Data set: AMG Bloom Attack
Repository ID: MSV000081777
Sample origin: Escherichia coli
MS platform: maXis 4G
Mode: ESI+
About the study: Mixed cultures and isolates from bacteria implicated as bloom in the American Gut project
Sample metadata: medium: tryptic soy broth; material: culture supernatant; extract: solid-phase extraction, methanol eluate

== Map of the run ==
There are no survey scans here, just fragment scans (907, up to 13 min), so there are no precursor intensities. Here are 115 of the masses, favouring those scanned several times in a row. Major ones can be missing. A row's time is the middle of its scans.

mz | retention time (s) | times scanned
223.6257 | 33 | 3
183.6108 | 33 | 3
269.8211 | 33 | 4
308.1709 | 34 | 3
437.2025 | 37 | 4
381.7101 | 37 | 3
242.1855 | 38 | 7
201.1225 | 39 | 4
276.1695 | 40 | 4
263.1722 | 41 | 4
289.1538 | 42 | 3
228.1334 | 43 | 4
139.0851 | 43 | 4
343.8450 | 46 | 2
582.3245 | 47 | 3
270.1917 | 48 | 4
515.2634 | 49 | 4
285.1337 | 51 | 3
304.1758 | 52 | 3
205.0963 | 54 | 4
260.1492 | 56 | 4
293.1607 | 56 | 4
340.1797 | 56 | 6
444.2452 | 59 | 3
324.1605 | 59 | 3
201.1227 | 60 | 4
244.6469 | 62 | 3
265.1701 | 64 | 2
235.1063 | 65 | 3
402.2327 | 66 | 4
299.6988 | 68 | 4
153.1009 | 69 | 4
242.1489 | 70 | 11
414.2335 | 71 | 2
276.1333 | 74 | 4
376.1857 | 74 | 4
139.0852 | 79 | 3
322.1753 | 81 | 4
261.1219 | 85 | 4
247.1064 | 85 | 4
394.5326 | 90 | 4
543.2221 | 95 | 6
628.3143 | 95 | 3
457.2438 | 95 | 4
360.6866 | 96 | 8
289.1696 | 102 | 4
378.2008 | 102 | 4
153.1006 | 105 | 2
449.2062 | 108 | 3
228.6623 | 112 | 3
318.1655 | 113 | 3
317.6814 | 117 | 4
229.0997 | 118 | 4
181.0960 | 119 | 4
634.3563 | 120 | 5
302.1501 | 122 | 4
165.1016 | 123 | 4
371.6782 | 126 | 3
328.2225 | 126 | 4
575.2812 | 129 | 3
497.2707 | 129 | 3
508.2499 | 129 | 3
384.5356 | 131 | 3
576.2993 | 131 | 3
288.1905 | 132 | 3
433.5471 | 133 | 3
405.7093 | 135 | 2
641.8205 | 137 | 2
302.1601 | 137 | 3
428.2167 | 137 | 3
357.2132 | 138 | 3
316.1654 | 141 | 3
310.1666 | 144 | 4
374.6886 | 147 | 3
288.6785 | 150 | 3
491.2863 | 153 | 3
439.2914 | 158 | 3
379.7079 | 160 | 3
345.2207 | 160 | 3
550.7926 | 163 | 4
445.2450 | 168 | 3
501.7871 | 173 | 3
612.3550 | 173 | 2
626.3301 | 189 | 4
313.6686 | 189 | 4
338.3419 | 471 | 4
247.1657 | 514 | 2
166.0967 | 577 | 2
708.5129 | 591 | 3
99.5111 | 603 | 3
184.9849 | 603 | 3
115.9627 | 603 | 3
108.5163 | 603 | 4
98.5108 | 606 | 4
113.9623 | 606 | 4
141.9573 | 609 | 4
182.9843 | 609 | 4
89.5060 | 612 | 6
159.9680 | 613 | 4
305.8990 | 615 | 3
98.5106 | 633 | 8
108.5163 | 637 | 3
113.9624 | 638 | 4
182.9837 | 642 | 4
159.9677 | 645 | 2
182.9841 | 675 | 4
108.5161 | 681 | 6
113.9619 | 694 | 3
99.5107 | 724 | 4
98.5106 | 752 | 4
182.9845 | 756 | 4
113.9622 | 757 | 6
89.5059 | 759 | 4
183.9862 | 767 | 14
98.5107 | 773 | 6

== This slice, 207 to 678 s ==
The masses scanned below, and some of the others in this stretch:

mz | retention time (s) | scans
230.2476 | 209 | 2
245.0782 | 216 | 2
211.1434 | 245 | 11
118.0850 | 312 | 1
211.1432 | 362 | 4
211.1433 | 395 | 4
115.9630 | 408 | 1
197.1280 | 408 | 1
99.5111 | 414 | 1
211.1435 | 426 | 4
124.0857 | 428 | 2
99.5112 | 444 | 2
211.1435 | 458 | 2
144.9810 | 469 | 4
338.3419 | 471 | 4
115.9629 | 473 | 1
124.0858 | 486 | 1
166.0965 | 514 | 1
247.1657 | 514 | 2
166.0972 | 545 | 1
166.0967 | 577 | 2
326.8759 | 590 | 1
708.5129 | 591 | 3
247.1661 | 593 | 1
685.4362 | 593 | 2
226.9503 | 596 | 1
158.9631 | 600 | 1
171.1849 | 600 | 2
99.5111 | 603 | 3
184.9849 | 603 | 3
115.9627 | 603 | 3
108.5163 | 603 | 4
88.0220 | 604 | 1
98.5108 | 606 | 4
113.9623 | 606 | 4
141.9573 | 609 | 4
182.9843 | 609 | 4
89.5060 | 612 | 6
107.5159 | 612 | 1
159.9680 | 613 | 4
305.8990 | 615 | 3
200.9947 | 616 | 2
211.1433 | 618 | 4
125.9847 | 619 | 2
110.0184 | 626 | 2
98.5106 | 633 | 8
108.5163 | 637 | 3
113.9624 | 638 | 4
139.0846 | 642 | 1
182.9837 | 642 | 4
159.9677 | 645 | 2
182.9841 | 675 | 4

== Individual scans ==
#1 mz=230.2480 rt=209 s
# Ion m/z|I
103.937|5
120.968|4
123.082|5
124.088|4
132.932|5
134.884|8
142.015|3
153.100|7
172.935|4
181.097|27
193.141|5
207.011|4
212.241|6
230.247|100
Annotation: Tentative composition C14H32NO+. A better scan would help confirm this.

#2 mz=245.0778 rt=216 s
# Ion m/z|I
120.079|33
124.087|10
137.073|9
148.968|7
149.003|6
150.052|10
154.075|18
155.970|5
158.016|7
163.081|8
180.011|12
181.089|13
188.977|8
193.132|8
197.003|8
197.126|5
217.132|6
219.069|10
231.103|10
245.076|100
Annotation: Composition C12H14NaO4+; not identified further. Another ion of the same compound would help confirm this.

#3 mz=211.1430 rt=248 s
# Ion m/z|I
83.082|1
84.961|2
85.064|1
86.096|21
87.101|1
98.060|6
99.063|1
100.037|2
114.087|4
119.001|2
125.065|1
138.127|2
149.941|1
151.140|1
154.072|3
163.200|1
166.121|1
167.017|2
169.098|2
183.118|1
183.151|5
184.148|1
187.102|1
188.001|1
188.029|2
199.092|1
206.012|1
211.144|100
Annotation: Tentative composition C11H19N2O2+. (p = 0.79). Class: Carboxylic acids and derivatives.
Fragment ions:
- 211.144 C11H19N2O2+ precursor
- 183.151 C10H19N2O+
- 169.098 C8H13N2O2+
- 166.121 C10H16NO+
- 138.127 C9H16N+
- 98.060 C5H8NO+
- 86.096 C5H12N+
- 85.064 C5H9O+

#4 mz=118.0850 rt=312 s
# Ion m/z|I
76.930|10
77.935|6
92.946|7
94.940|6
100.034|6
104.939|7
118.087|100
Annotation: Tentative composition C5H12NO2+. A better scan would help confirm this.

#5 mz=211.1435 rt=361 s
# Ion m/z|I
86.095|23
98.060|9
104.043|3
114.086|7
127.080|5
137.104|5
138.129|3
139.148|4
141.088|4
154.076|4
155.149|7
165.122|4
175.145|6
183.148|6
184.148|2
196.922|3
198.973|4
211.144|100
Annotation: Tentative composition C11H19N2O2+.

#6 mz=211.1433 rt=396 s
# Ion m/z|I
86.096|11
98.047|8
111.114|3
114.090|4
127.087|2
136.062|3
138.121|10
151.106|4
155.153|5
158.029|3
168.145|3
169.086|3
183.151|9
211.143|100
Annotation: Composition C11H19N2O2+; not identified further. A better scan would help confirm this.

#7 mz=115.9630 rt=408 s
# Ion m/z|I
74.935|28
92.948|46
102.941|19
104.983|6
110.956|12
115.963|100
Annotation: Reads as inorganic or metal-containing ion. A better scan would help confirm this. (p = 0.76)

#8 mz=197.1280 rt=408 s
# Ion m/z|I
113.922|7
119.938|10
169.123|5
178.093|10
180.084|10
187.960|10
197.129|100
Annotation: Tentative composition C10H17N2O2+. A better scan would help confirm this.

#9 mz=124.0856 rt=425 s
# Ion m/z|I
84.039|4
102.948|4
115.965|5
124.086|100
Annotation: Composition C6H10N3+; not identified further. A better scan would help confirm this.

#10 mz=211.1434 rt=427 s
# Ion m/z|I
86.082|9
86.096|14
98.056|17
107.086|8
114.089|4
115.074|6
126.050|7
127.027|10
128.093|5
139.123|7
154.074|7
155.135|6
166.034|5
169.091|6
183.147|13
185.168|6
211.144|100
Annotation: Composition C11H19N2O2+; not identified further. (p = 0.98). Class: Carboxylic acids and derivatives. A better scan would help confirm this.
Structure candidates for C11H18N2O2 [M+H]+, most likely first:
- Cyclo(proline-leucine), CC(C)CC1NC(=O)C2CCCN2C1=O, p=0.31
- CCCCC1NC(=O)C2CCCN2C1=O, p=0.03
- something else, p=0.66
Fragment ions:
- 211.144 C11H19N2O2+ precursor
- 183.147 C10H19N2O+
- 139.123 C8H15N2+
- 115.074 C6H11O2+
- 107.086 C8H11+
- 86.096 C5H12N+

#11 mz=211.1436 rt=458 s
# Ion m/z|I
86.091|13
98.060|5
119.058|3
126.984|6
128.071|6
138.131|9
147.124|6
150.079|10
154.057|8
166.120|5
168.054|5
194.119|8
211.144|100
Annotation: Composition C11H19N2O2+; not identified further. A better scan would help confirm this.

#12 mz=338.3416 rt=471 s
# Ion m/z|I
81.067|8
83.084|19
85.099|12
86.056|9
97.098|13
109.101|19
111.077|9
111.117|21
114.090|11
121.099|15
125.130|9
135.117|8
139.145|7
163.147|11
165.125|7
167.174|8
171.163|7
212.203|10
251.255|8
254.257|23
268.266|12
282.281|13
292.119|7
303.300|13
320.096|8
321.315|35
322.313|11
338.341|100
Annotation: Likely the lipid FA 22:1 amide (C22H43NO, [M+H]+).

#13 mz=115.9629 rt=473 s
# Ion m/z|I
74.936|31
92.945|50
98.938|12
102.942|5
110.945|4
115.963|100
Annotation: Reads as inorganic or metal-containing ion. A better scan would help confirm this. (p = 0.66)

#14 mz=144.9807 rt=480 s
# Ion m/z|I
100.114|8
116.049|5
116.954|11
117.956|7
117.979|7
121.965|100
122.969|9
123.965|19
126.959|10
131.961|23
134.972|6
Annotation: Reads as inorganic or metal-containing ion. (p = 0.80)

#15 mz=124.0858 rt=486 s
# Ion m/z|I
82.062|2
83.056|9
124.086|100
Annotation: Composition C6H10N3+; not identified further. A better scan would help confirm this.

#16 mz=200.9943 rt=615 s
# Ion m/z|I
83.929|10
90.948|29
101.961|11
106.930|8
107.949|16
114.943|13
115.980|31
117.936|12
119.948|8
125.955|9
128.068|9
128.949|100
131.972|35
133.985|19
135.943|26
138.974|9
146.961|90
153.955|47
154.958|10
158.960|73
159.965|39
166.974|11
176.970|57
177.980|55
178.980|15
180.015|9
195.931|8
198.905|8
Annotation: Reads as inorganic or metal-containing ion. A better scan would help confirm this. (p = 0.78)

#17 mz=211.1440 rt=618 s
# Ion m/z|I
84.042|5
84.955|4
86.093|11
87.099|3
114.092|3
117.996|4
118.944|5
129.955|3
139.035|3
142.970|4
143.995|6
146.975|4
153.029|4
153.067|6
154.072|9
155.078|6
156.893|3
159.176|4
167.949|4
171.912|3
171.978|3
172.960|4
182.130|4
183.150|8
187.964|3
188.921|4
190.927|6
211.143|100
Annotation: Tentative composition C11H19N2O2+.

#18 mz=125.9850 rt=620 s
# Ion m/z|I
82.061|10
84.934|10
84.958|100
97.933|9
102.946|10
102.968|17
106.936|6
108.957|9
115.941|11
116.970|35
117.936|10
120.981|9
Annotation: Reads as inorganic or metal-containing ion. (p = 0.80)

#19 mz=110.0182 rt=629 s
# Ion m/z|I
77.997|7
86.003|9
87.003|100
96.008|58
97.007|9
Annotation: Reads as inorganic or metal-containing ion. (p = 0.81)

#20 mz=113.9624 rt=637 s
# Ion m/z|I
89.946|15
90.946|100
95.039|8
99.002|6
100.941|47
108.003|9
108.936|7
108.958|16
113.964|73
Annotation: Probably not a sample metabolite as such: iron adduct ion, FeC2H4NO+. A better scan would help confirm this. (p = 0.91)

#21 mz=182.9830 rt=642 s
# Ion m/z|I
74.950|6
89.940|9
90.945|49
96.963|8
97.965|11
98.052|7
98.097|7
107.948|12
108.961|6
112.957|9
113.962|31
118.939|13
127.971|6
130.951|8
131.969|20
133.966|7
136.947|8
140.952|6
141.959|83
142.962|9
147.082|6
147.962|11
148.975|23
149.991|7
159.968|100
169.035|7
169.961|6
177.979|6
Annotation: Reads as inorganic or metal-containing ion. (p = 0.80)

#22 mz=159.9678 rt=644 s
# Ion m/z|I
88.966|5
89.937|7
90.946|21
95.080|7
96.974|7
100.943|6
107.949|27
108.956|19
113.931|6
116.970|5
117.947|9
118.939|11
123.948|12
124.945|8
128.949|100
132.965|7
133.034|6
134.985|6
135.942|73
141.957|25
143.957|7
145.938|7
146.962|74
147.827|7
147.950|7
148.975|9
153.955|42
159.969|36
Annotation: Reads as inorganic or metal-containing ion. (p = 0.80)

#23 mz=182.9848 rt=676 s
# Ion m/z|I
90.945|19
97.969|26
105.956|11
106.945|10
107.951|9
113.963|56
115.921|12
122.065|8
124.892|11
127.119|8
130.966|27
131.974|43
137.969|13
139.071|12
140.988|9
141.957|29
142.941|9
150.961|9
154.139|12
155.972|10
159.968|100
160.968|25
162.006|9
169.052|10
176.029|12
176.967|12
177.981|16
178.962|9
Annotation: Reads as inorganic or metal-containing ion. A better scan would help confirm this. (p = 0.78)

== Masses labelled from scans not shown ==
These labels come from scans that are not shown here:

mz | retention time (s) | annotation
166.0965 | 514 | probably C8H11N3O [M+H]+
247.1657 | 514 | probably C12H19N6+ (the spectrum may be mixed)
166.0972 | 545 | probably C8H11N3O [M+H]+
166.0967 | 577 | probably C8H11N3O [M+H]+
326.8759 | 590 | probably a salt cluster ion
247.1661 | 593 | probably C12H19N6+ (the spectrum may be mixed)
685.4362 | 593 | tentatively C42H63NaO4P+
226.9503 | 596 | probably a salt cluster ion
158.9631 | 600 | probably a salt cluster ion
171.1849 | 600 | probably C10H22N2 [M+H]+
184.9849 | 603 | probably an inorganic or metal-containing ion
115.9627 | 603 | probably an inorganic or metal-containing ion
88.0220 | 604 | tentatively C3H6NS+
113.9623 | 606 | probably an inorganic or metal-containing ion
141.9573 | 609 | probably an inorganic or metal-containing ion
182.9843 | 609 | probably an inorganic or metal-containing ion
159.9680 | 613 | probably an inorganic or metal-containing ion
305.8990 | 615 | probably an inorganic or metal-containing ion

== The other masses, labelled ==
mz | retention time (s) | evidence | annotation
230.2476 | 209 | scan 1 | tentatively C14H32NO+
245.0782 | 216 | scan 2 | probably C12H14NaO4+
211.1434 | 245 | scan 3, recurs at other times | tentatively C11H19N2O2+ (perhaps background, or a peak's tail)
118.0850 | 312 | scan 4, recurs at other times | tentatively C5H12NO2+ (perhaps background, or a peak's tail)
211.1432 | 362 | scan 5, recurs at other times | tentatively C11H19N2O2+ (perhaps background, or a peak's tail)
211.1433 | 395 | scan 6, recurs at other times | probably C11H19N2O2+ (perhaps background, or a peak's tail)
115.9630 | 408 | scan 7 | probably an inorganic or metal-containing ion
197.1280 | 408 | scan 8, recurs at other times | tentatively C10H17N2O2+ (perhaps background, or a peak's tail)
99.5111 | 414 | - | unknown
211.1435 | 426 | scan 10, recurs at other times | probably C11H19N2O2+ (perhaps background, or a peak's tail)
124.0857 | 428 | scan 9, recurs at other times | probably C6H10N3+ (perhaps background, or a peak's tail)
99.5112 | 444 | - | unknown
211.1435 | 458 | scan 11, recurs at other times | probably C11H19N2O2+ (perhaps background, or a peak's tail)
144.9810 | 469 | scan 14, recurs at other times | probably an inorganic or metal-containing ion (perhaps background, or a peak's tail)
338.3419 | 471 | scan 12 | likely FA 22:1 amide, C22H43NO [M+H]+, usually a lab contaminant
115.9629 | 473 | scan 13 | probably an inorganic or metal-containing ion
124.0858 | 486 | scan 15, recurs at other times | probably C6H10N3+ (perhaps background, or a peak's tail)
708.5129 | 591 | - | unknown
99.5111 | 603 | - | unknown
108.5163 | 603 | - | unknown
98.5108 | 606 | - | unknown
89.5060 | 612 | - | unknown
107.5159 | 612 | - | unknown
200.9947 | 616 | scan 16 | probably an inorganic or metal-containing ion
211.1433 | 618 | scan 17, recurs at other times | tentatively C11H19N2O2+ (perhaps background, or a peak's tail)
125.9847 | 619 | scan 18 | probably an inorganic or metal-containing ion
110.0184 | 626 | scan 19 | probably an inorganic or metal-containing ion
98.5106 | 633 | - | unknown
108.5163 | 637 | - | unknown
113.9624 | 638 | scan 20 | probably an iron adduct ion
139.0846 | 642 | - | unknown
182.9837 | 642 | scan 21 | probably an inorganic or metal-containing ion
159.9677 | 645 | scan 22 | probably an inorganic or metal-containing ion
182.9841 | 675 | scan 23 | probably an inorganic or metal-containing ion